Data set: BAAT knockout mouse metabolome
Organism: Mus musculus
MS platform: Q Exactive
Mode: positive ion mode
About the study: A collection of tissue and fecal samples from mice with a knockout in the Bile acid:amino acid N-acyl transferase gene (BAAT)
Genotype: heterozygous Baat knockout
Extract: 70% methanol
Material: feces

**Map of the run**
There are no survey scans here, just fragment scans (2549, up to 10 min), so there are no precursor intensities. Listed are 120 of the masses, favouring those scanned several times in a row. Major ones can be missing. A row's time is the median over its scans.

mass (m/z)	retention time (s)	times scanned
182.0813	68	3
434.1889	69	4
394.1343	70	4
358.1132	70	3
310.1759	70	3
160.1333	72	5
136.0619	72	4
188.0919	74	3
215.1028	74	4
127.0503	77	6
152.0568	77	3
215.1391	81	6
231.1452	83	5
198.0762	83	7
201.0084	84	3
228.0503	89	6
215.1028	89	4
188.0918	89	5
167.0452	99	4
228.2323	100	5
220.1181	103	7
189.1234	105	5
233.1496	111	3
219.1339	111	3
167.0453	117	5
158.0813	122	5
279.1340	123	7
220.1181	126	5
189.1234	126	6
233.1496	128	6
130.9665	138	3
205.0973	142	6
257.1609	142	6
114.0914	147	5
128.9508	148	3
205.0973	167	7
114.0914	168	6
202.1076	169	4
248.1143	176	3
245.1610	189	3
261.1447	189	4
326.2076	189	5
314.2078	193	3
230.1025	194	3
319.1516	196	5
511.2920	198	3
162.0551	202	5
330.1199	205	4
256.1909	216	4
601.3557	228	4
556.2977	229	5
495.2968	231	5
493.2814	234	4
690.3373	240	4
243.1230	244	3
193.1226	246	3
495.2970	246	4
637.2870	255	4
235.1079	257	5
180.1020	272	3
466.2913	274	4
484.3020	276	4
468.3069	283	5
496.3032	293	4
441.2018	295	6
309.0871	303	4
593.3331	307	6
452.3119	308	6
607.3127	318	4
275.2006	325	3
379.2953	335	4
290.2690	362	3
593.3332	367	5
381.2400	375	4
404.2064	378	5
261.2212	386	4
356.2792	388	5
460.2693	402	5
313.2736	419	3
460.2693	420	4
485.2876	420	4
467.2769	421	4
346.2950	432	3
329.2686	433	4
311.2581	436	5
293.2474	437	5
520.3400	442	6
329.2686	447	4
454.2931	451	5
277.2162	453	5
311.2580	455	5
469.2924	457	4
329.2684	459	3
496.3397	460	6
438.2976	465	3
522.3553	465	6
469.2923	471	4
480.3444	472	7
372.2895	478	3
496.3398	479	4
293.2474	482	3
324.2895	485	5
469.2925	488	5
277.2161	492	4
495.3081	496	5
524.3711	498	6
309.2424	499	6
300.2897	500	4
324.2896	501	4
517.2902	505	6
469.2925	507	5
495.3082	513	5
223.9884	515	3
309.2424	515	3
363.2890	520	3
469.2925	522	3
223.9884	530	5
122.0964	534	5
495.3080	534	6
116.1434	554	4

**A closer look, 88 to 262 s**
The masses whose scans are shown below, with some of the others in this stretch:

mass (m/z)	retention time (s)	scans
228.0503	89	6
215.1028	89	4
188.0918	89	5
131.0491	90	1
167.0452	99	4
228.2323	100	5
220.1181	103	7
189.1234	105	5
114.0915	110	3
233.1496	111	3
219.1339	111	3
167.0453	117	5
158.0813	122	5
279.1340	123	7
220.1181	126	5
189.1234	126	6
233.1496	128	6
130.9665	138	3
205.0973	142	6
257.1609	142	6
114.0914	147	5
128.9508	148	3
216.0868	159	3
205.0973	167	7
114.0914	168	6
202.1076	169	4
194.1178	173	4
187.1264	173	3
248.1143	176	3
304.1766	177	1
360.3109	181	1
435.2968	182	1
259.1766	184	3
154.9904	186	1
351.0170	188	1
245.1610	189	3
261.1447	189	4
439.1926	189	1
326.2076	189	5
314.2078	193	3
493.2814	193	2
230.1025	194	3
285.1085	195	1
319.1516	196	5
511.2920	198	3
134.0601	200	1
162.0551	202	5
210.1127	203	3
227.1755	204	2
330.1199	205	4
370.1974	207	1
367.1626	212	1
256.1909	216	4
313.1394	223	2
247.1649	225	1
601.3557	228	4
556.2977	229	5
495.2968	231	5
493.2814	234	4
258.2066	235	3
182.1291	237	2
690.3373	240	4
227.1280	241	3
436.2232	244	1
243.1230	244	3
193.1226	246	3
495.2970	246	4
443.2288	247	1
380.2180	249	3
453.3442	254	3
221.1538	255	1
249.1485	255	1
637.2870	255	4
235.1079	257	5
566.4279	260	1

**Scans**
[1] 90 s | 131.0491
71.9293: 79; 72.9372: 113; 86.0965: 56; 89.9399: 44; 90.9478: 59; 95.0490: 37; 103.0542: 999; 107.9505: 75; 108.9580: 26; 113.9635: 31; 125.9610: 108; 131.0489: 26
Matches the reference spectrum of Cinnamic acid. Formula C9H8O2, ion [M+H-H2O]+, structure O=C(O)C=Cc1ccccc1. Belongs to Phenylpropanoids and polyketides / Cinnamic acids and derivatives.
Peak assignments: 131.0489 precursor; 103.0542 C8H7+

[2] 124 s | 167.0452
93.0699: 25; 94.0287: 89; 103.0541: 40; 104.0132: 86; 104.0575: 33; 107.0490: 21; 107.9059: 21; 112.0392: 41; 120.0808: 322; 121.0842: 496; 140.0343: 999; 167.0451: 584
Ion C7H7N2O3+, likely [M+H]+ of C7H6N2O3; structure open. Likely class: Pyridines and derivatives.
Candidates for C7H6N2O3 [M+H]+, with the chance of each: 0.14 6-carbamoylpyridine-2-carboxylic acid, NC(=O)c1cccc(C(=O)O)n1; 0.05 2-carbamoylpyridine-4-carboxylic acid, NC(=O)c1cc(C(=O)O)ccn1; 0.81 not listed
Peak assignments: 167.0451 precursor; 140.0343 C6H6NO3+; 112.0392 C5H6NO2+; 94.0287 C5H4NO+

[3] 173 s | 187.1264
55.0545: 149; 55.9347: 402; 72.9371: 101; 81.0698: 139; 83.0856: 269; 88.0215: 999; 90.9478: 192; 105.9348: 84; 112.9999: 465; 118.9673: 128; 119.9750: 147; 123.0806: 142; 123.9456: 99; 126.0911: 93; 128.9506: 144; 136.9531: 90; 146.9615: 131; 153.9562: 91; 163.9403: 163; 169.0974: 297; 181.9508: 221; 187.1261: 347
Ion formula C9H19N2S+; adduct and structure open. This scan alone may not settle the call. Much of the strong signal is not assigned to this ion.

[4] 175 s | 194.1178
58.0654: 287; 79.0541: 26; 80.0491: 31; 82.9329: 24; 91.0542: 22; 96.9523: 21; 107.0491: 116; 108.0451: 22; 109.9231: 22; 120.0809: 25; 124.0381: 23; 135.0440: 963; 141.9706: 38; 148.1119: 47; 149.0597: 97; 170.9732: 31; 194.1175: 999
[M]+ of C11H16NO2; best candidate, uncertain: (4-carboxyphenyl)methyl-trimethylazanium, C[N+](C)(C)Cc1ccc(C(=O)O)cc1.
Candidates for C11H16NO2 [M]+, with the chance of each: 0.56 (4-carboxyphenyl)methyl-trimethylazanium, C[N+](C)(C)Cc1ccc(C(=O)O)cc1; 0.06 (3-carboxyphenyl)methyl-trimethylazanium, C[N+](C)(C)Cc1cccc(C(=O)O)c1; 0.38 not listed
Peak assignments: 194.1175 precursor; 149.0597 C9H9O2+; 148.1119 C10H14N+; 135.0440 C8H7O2+; 107.0491 C7H7O+; 58.0654 C3H8N+

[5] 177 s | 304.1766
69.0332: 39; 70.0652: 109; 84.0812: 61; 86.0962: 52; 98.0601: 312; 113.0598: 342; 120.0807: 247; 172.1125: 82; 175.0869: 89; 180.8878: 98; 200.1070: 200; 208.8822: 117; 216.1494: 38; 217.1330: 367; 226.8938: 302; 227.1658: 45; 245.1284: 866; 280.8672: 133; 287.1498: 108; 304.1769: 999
[M+H]+ of C15H21N5O2; probably N=C(N)NCCCC1NC(=O)C(Cc2ccccc2)NC1=O or a near isomer.
Peak assignments: 304.1769 precursor; 287.1498 C15H19N4O2+; 245.1284 C14H17N2O2+; 217.1330 C13H17N2O+; 216.1494 C13H18N3+; 200.1070 C13H14NO+; 175.0869 C10H11N2O+; 172.1125 C12H14N+; 120.0807 C8H10N+; 113.0598 C6H9O2+; 98.0601 C5H8NO+; 86.0962 C5H12N+; 84.0812 C5H10N+; 70.0652 C4H8N+; 69.0332 C4H5O+

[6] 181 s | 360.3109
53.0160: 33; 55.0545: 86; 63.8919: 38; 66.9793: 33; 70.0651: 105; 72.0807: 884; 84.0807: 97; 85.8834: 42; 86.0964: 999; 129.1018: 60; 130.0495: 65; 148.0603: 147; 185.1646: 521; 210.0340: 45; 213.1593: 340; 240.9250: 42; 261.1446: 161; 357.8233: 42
Best ion formula, uncertain: C20H42NO4+.
Peak assignments: 148.0603 C5H10NO4+; 130.0495 C5H8NO3+; 86.0964 C5H12N+; 84.0807 C5H10N+; 72.0807 C4H10N+; 70.0651 C4H8N+; 55.0545 C4H7+

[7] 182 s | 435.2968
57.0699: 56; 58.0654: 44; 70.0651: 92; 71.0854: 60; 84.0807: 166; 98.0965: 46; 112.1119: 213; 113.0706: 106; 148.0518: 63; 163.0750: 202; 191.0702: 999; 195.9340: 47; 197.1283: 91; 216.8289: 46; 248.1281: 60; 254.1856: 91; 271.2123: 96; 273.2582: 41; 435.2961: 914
Candidate ion formulas, none certain: C23H39N4O4+, score 0.63. The first would be C23H38N4O4 as [M+H]+. If C23H39N4O4+: fragments: 273.2582 C20H33+, 271.2123 C13H27N4O2+, 254.1856 C13H24N3O2+, 248.1281 C14H18NO3+, 197.1283 C10H17N2O2+, 191.0702 C11H11O3+, 163.0750 C10H11O2+, 113.0706 C5H9N2O+, 112.1119 C7H14N+, 98.0965 C6H12N+, 84.0807 C5H10N+, 71.0854 C5H11+, 70.0651 C4H8N+, 58.0654 C3H8N+, 57.0699 C4H9+.

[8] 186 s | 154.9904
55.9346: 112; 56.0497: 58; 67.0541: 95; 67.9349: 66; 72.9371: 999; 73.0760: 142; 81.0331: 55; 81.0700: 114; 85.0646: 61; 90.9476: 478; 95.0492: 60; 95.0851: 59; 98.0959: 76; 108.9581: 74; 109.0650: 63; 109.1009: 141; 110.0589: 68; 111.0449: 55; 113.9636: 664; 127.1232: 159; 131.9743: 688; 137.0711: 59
Likely inorganic or metal-containing ion.

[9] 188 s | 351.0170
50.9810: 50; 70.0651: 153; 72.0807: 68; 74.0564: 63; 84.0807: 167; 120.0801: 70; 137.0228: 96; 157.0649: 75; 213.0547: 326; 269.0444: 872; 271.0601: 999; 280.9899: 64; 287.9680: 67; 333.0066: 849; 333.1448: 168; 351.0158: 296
Precursor loses H2O to 333.0066, SO3 to 271.0601. Fragments with one fitting formula: 137.0228 C7H5O3+, 84.0807 C5H10N+, 72.0807 C4H10N+, 70.0651 C4H8N+.

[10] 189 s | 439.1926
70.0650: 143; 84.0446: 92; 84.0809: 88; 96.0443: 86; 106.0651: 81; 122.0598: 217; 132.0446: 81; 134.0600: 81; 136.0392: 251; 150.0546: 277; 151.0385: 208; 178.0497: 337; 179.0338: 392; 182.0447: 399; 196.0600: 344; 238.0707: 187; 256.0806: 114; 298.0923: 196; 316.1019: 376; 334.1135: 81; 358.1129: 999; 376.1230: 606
Ion C17H31N2O11+, likely [M+NH4]+ of C17H27NO11; structure open.
Peak assignments: 376.1230 C15H22NO10+; 358.1129 C15H20NO9+; 334.1135 C13H20NO9+; 238.0707 C11H12NO5+; 196.0600 C9H10NO4+; 182.0447 C8H8NO4+; 179.0338 C9H7O4+; 178.0497 C9H8NO3+; 151.0385 C8H7O3+; 150.0546 C8H8NO2+; 136.0392 C7H6NO2+; 134.0600 C8H8NO+; 132.0446 C8H6NO+; 122.0598 C7H8NO+; 106.0651 C7H8N+; 96.0443 C5H6NO+; 84.0809 C5H10N+; 84.0446 C4H6NO+; 70.0650 C4H8N+

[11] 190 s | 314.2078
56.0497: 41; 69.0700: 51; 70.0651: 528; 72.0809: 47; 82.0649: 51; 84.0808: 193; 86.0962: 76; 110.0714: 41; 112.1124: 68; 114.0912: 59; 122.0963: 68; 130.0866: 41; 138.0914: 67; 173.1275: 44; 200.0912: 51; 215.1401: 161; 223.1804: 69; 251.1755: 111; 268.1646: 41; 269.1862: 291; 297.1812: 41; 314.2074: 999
Ion C15H28N3O4+, likely [M+H]+ of C15H27N3O4; structure open. This scan alone may not settle the call.
Candidates for C15H27N3O4 [M+H]+, with the chance of each: 0.18 Val-Pro-Val, CC(C)C(N)C(=O)N1CCCC1C(=O)NC(C(=O)O)C(C)C; 0.07 Pro-Val-Val, CC(C)C(NC(=O)C(NC(=O)C1CCCN1)C(C)C)C(=O)O; 0.05 Val-Val-Pro, CC(C)C(N)C(=O)NC(C(=O)N1CCCC1C(=O)O)C(C)C; 0.70 not listed
Peak assignments: 314.2074 precursor; 297.1812 C15H25N2O4+; 269.1862 C14H25N2O3+; 268.1646 C13H22N3O3+; 251.1755 C14H23N2O2+; 223.1804 C13H23N2O+; 200.0912 C9H14NO4+; 173.1275 C8H17N2O2+; 138.0914 C8H12NO+; 130.0866 C6H12NO2+; 122.0963 C8H12N+; 114.0912 C6H12NO+; 112.1124 C7H14N+; 110.0714 C5H8N3+; 86.0962 C5H12N+; 84.0808 C5H10N+; 82.0649 C5H8N+; 72.0809 C4H10N+; 70.0651 C4H8N+; 69.0700 C5H9+; 56.0497 C3H6N+

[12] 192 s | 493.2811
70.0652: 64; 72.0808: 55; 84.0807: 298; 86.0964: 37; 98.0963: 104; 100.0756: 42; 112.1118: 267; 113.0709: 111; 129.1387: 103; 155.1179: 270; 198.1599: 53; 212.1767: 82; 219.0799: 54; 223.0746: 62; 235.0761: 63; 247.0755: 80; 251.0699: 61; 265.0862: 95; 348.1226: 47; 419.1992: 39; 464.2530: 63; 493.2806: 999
Tentatively O=C1CC2NCCCNCCCCN(CCCN1)C(=O)C1c3c(cccc32)OC1c1ccc(O)cc1 or a related isomer (C28H36N4O4, [M+H]+).
Peak assignments: 493.2806 precursor; 464.2530 C27H34N3O4+; 348.1226 C21H18NO4+; 265.0862 C17H13O3+; 251.0699 C16H11O3+; 247.0755 C17H11O2+; 235.0761 C16H11O2+; 223.0746 C15H11O2+; 219.0799 C16H11O+; 198.1599 C10H20N3O+; 155.1179 C8H15N2O+; 129.1387 C7H17N2+; 113.0709 C5H9N2O+; 112.1118 C7H14N+; 100.0756 C5H10NO+; 98.0963 C6H12N+; 86.0964 C5H12N+; 84.0807 C5H10N+; 72.0808 C4H10N+; 70.0652 C4H8N+

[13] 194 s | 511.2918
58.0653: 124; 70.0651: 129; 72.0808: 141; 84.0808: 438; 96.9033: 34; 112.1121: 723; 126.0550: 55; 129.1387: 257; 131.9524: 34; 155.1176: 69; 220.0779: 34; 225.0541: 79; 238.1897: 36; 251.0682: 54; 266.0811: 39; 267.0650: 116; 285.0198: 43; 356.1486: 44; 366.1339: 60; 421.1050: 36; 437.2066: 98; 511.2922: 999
Best ion formula, uncertain: C28H39N4O5+. Another ion of the same compound would help confirm this.
Peak assignments: 511.2922 precursor; 437.2066 C25H29N2O5+; 366.1339 C21H20NO5+; 356.1486 C20H22NO5+; 267.0650 C16H11O4+; 266.0811 C16H12NO3+; 225.0541 C14H9O3+; 155.1176 C8H15N2O+; 129.1387 C7H17N2+; 126.0550 C6H8NO2+; 112.1121 C7H14N+; 84.0808 C5H10N+; 72.0808 C4H10N+; 70.0651 C4H8N+; 58.0653 C3H8N+

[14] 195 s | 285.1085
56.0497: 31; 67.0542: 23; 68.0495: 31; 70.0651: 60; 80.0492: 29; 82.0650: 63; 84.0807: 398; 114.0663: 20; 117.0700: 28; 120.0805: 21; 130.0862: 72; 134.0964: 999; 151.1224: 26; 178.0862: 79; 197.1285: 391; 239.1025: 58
Candidate ion formulas, none certain: C12H17N2O6+, score 0.89. The first would be C12H16N2O6 as [M+H]+. If C12H17N2O6+: assigned ions: 239.1025 C11H15N2O4+, 197.1285 C10H17N2O2+, 178.0862 C10H12NO2+, 134.0964 C9H12N+, 130.0862 C6H12NO2+, 84.0807 C5H10N+, 82.0650 C5H8N+, 70.0651 C4H8N+.

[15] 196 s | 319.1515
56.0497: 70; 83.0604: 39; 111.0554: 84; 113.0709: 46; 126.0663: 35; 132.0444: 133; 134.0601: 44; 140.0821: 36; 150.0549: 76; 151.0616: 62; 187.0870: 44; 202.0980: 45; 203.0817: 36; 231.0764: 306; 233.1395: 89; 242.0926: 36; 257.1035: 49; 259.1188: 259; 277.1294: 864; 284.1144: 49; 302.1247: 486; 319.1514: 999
Best ion formula, uncertain: C14H19N6O3+. This scan alone may not settle the call.
Peak assignments: 319.1514 precursor; 302.1247 C14H16N5O3+; 284.1144 C14H14N5O2+; 277.1294 C13H17N4O3+; 259.1188 C13H15N4O2+; 257.1035 C13H13N4O2+; 242.0926 C13H12N3O2+; 233.1395 C12H17N4O+; 231.0764 C12H11N2O3+; 203.0817 C11H11N2O2+; 202.0980 C11H12N3O+; 187.0870 C11H11N2O+; 151.0616 C6H7N4O+; 150.0549 C8H8NO2+; 140.0821 C6H10N3O+; 134.0601 C8H8NO+; 132.0444 C8H6NO+; 126.0663 C5H8N3O+; 113.0709 C5H9N2O+; 111.0554 C5H7N2O+; 83.0604 C4H7N2+; 56.0497 C3H6N+

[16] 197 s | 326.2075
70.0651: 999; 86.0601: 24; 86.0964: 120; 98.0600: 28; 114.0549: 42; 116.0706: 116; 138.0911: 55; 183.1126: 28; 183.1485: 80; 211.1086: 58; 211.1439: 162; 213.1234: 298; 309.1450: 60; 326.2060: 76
Tentatively Ile-Pro-Pro, CCC(C)C(N)C(=O)N1CCCC1C(=O)N1CCCC1C(=O)O or a related isomer (C16H27N3O4, [M+H]+). Likely class: Polypeptides.
Candidates for C16H27N3O4 [M+H]+, with the chance of each: 0.34 Ile-Pro-Pro, CCC(C)C(N)C(=O)N1CCCC1C(=O)N1CCCC1C(=O)O; 0.30 Leu-Pro-Pro, CC(C)CC(N)C(=O)N1CCCC1C(=O)N1CCCC1C(=O)O; 0.36 not listed
Peak assignments: 326.2060 precursor; 213.1234 C10H17N2O3+; 211.1439 C11H19N2O2+; 211.1086 C10H15N2O3+; 183.1485 C10H19N2O+; 138.0911 C8H12NO+; 116.0706 C5H10NO2+; 114.0549 C5H8NO2+; 86.0964 C5H12N+; 70.0651 C4H8N+

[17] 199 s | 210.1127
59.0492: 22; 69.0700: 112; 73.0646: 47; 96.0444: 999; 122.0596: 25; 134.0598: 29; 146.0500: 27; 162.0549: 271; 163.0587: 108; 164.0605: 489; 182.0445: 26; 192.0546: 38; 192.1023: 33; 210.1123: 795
Best ion formula, uncertain: C11H16NO3+.
Candidates for C11H15NO3 [M+H]+, with the chance of each: 0.14 2-(3-hydroxypyridin-1-ium-1-yl)-4-methylpentanoate, CC(C)CC(C(=O)[O-])[n+]1cccc(O)c1; 0.86 not listed
Peak assignments: 210.1123 precursor; 162.0549 C9H8NO2+; 96.0444 C5H6NO+; 73.0646 C4H9O+; 69.0700 C5H9+

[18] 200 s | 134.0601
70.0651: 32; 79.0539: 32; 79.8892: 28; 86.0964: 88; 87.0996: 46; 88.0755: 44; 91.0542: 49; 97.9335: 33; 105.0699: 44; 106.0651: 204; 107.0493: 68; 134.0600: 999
Ion C8H8NO+, likely [M+H]+ of C8H7NO; structure open.
Candidates for C8H7NO [M+H]+, with the chance of each: 0.05 3-methanimidoylbenzaldehyde, N=Cc1cccc(C=O)c1; 0.05 2-Oxindole, O=C1Cc2ccccc2N1; 0.05 2,6b-dihydro-1aH-oxireno[2,3-b]indole, c1ccc2c(c1)NC1OC21; 0.85 not listed
Peak assignments: 134.0600 precursor; 107.0493 C7H7O+; 106.0651 C7H8N+; 91.0542 C7H7+; 79.0539 C6H7+

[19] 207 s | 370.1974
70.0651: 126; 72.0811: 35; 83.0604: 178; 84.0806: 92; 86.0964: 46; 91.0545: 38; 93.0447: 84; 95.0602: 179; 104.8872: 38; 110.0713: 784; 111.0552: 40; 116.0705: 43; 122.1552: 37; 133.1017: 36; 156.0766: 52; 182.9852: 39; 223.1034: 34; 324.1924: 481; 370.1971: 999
Ion C17H28N3O6+, likely [M+H]+ of C17H27N3O6; structure open. Likely class: Carboxylic acids and derivatives.
Candidates for C17H27N3O6 [M+H]+, with the chance of each: 0.09 O=C(O)CCCCCCCCC(O)C(=O)NC(Cc1cnc[nH]1)C(=O)O (in silico); 0.05 O=C(O)CCCCCCCC(O)CC(=O)NC(Cc1cnc[nH]1)C(=O)O (in silico); 0.86 not listed
Peak assignments: 370.1971 precursor; 324.1924 C16H26N3O4+; 156.0766 C6H10N3O2+; 133.1017 C10H13+; 116.0705 C5H10NO2+; 111.0552 C5H7N2O+; 110.0713 C5H8N3+; 95.0602 C5H7N2+; 93.0447 C5H5N2+; 91.0545 C7H7+; 86.0964 C5H12N+; 84.0806 C5H10N+; 83.0604 C4H7N2+; 72.0811 C4H10N+; 70.0651 C4H8N+

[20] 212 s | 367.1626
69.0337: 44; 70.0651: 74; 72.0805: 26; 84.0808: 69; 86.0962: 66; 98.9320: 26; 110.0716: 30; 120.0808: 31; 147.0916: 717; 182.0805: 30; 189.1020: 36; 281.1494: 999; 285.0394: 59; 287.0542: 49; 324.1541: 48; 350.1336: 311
Ion formula C16H28KN2O5+; adduct and structure open. Another ion of the same compound would help confirm this.
Peak assignments: 281.1494 C14H21N2O4+; 147.0916 C9H11N2+; 86.0962 C5H12N+; 84.0808 C5H10N+; 70.0651 C4H8N+; 69.0337 C4H5O+

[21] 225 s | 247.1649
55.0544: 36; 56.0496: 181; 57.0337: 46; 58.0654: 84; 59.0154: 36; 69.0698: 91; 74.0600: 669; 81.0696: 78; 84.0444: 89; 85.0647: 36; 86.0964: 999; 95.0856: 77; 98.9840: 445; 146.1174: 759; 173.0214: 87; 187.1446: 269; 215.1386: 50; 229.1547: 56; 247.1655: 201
Ion C11H23N2O4+, likely [M+H]+ of C11H22N2O4; structure open. Likely class: Carboxylic acids and derivatives.
Candidates for C11H22N2O4 [M+H]+, with the chance of each: 0.10 COC(=O)C(CC(C)C)NC(=O)C(N)C(C)O (in silico); 0.03 CCC(C)C(NC(=O)C(N)C(C)O)C(=O)OC (in silico); 0.87 not listed
Peak assignments: 247.1655 precursor; 229.1547 C11H21N2O3+; 215.1386 C10H19N2O3+; 187.1446 C9H19N2O2+; 146.1174 C7H16NO2+; 95.0856 C7H11+; 86.0964 C5H12N+; 84.0444 C4H6NO+; 81.0696 C6H9+; 74.0600 C3H8NO+; 69.0698 C5H9+; 58.0654 C3H8N+; 57.0337 C3H5O+; 56.0496 C3H6N+

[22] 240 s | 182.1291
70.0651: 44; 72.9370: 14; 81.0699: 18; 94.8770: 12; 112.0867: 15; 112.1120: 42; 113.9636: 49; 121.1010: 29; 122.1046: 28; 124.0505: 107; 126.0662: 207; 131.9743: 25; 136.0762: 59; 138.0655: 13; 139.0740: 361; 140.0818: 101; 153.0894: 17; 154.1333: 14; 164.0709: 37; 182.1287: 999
Ion C9H16N3O+, likely [M+H]+ of C9H15N3O; structure open.
Peak assignments: 182.1287 precursor; 140.0818 C6H10N3O+; 139.0740 C6H9N3O+•; 136.0762 C8H10NO+; 126.0662 C5H8N3O+; 124.0505 C5H6N3O+; 112.1120 C7H14N+; 112.0867 C5H10N3+; 81.0699 C6H9+; 70.0651 C4H8N+

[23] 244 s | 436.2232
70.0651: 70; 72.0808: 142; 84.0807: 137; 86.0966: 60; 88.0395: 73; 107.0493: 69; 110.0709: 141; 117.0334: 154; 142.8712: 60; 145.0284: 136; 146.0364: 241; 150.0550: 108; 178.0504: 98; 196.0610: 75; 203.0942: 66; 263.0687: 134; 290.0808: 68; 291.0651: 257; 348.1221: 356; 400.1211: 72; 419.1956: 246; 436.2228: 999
Ion C25H30N3O4+, likely [M+H]+ of C25H29N3O4; structure open.
Candidates for C25H29N3O4 [M+H]+, with the chance of each: 0.28 Cadabicine, O=C1C=Cc2ccc(O)c(c2)Oc2ccc(cc2)C=CC(=O)NCCCNCCCCN1; 0.09 O=C1C=Cc2ccc(cc2)Oc2cc(ccc2O)C=CC(=O)NCCCNCCCCN1 (in silico); 0.63 not listed
Peak assignments: 436.2228 precursor; 419.1956 C25H27N2O4+; 348.1221 C21H18NO4+; 291.0651 C18H11O4+; 290.0808 C18H12NO3+; 263.0687 C15H9N3O2+•; 203.0942 C12H13NO2+•; 196.0610 C9H10NO4+; 178.0504 C9H8NO3+; 150.0550 C8H8NO2+; 146.0364 C9H6O2+•; 145.0284 C9H5O2+; 117.0334 C8H5O+; 110.0709 C5H8N3+; 107.0493 C7H7O+; 88.0395 C3H6NO2+; 86.0966 C5H12N+; 84.0807 C5H10N+; 72.0808 C4H10N+; 70.0651 C4H8N+

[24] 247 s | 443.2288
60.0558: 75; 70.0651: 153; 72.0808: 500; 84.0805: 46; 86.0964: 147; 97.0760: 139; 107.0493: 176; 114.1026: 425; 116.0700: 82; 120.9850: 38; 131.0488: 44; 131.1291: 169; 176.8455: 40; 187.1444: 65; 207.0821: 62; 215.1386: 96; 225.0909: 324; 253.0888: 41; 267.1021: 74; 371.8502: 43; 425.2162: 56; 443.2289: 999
Ion C23H31N4O5+, likely [M+H]+ of C23H30N4O5; structure open.
Peak assignments: 443.2289 precursor; 267.1021 C17H15O3+; 225.0909 C15H13O2+; 215.1386 C10H19N2O3+; 187.1444 C9H19N2O2+; 131.1291 C5H15N4+; 131.0488 C9H7O+; 116.0700 C5H10NO2+; 114.1026 C5H12N3+; 107.0493 C7H7O+; 97.0760 C5H9N2+; 86.0964 C5H12N+; 84.0805 C5H10N+; 72.0808 C4H10N+; 70.0651 C4H8N+

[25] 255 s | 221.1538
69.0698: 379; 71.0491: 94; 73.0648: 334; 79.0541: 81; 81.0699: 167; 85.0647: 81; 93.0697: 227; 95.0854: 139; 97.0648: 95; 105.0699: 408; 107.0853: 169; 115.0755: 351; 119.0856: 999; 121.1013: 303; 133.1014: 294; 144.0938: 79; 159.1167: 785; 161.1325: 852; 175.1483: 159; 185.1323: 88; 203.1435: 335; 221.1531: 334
Ion formula C14H21O2+; adduct and structure open.
Peak assignments: 221.1531 precursor; 203.1435 C14H19O+; 185.1323 C14H17+; 175.1483 C13H19+; 161.1325 C12H17+; 159.1167 C12H15+; 133.1014 C10H13+; 121.1013 C9H13+; 119.0856 C9H11+; 115.0755 C6H11O2+; 107.0853 C8H11+; 105.0699 C8H9+; 97.0648 C6H9O+; 95.0854 C7H11+; 93.0697 C7H9+; 85.0647 C5H9O+; 81.0699 C6H9+; 79.0541 C6H7+; 73.0648 C4H9O+; 71.0491 C4H7O+; 69.0698 C5H9+

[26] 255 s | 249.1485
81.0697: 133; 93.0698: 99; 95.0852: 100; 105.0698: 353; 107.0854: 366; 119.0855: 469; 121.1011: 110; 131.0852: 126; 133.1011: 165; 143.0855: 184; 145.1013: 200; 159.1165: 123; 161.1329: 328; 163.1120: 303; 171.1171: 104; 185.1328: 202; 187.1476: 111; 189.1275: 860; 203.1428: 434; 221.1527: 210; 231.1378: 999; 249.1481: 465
Ion formula C15H21O3+; adduct and structure open.
Peak assignments: 249.1481 precursor; 231.1378 C15H19O2+; 221.1527 C14H21O2+; 203.1428 C14H19O+; 189.1275 C13H17O+; 187.1476 C14H19+; 185.1328 C14H17+; 171.1171 C13H15+; 163.1120 C11H15O+; 161.1329 C12H17+; 159.1165 C12H15+; 145.1013 C11H13+; 143.0855 C11H11+; 133.1011 C10H13+; 131.0852 C10H11+; 121.1011 C9H13+; 119.0855 C9H11+; 107.0854 C8H11+; 105.0698 C8H9+; 95.0852 C7H11+; 93.0698 C7H9+; 81.0697 C6H9+

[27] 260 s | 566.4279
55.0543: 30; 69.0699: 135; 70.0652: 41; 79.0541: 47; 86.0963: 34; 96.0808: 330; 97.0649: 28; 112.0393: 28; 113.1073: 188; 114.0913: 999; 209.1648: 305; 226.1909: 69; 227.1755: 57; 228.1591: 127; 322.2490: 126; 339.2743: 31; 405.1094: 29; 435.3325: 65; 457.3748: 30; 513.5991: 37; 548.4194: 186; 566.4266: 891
Best ion formula, uncertain: C30H56N5O5+. Likely class: Lactams.
Candidates for C30H55N5O5 [M+H]+, with the chance of each: 0.48 O=C1CCCCCNC(=O)CCCCCNC(=O)CCCCCNC(=O)CCCCCNC(=O)CCCCCN1; 0.52 not listed
Peak assignments: 566.4266 precursor; 435.3325 C24H43N4O3+; 322.2490 C18H32N3O2+; 228.1591 C12H22NO3+; 227.1755 C12H23N2O2+; 226.1909 C12H24N3O+; 209.1648 C12H21N2O+; 114.0913 C6H12NO+; 113.1073 C6H13N2+; 96.0808 C6H10N+; 79.0541 C6H7+; 70.0652 C4H8N+; 69.0699 C5H9+

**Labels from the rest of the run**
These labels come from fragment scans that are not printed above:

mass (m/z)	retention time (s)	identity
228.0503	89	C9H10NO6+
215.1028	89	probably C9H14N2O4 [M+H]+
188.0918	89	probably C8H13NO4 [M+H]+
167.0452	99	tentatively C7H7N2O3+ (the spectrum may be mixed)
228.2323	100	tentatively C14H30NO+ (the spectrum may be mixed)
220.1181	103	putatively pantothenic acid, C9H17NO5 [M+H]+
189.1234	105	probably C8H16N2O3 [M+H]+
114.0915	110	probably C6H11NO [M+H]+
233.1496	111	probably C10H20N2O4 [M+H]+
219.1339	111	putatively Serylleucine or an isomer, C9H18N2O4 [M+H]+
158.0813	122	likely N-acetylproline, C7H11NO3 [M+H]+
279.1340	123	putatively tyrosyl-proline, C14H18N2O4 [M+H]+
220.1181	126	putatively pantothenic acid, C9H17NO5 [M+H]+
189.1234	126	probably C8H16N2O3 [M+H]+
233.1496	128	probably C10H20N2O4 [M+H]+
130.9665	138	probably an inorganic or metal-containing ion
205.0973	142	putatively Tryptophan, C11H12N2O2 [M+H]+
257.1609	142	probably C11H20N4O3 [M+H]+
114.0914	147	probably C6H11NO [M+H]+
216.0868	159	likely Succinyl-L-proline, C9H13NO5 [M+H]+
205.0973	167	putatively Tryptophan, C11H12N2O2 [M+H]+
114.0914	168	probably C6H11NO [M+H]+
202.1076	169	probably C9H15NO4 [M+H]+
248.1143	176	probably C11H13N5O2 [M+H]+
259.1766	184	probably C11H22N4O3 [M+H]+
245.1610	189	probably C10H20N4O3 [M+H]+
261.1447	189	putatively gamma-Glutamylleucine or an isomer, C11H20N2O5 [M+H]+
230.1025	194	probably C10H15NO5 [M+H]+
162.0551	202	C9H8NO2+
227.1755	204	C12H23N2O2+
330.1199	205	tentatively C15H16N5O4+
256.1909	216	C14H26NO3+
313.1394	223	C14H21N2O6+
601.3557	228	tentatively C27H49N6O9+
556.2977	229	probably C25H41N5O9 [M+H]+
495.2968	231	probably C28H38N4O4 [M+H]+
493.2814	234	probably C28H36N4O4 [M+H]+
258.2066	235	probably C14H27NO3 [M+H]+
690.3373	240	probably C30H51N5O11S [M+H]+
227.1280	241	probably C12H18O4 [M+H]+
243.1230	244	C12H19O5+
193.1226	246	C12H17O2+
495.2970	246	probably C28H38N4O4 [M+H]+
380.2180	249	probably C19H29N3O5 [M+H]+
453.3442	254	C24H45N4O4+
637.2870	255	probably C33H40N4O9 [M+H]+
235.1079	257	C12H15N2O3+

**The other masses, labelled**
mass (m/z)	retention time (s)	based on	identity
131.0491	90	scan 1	putatively Cinnamic acid, C9H8O2 [M+H-H2O]+
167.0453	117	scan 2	probably C7H6N2O3 [M+H]+
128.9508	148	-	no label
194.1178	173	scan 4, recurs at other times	tentatively (4-carboxyphenyl)methyl-trimethylazanium, C11H16NO2 [M]+, usually a lab contaminant (perhaps background, or a peak's tail)
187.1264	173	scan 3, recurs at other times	probably C9H19N2S+ (the spectrum may be mixed) (perhaps background, or a peak's tail)
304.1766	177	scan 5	likely N=C(N)NCCCC1NC(=O)C(Cc2ccccc2)NC1=O or an isomer, C15H21N5O2 [M+H]+
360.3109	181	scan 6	tentatively C20H42NO4+
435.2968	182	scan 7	no label
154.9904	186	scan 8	probably an inorganic or metal-containing ion
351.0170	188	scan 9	no label
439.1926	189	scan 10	probably C17H27NO11 [M+NH4]+
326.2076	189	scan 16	tentatively Ile-Pro-Pro or an isomer, C16H27N3O4 [M+H]+
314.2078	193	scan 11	probably C15H27N3O4 [M+H]+
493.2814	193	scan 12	tentatively O=C1CC2NCCCNCCCCN(CCCN1)C(=O)C1c3c(cccc32)OC1c1ccc(O)cc1 or an isomer, C28H36N4O4 [M+H]+
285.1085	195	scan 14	no label
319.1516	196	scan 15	tentatively C14H19N6O3+
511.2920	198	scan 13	tentatively C28H39N4O5+
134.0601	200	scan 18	probably C8H7NO [M+H]+
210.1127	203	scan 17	tentatively C11H16NO3+
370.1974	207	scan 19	probably C17H27N3O6 [M+H]+
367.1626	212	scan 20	probably C16H28KN2O5+
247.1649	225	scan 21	probably C11H22N2O4 [M+H]+
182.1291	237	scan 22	probably C9H15N3O [M+H]+
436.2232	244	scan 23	probably C25H29N3O4 [M+H]+
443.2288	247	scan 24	probably C23H30N4O5 [M+H]+
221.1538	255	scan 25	C14H21O2+
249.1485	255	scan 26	C15H21O3+
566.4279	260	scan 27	tentatively C30H56N5O5+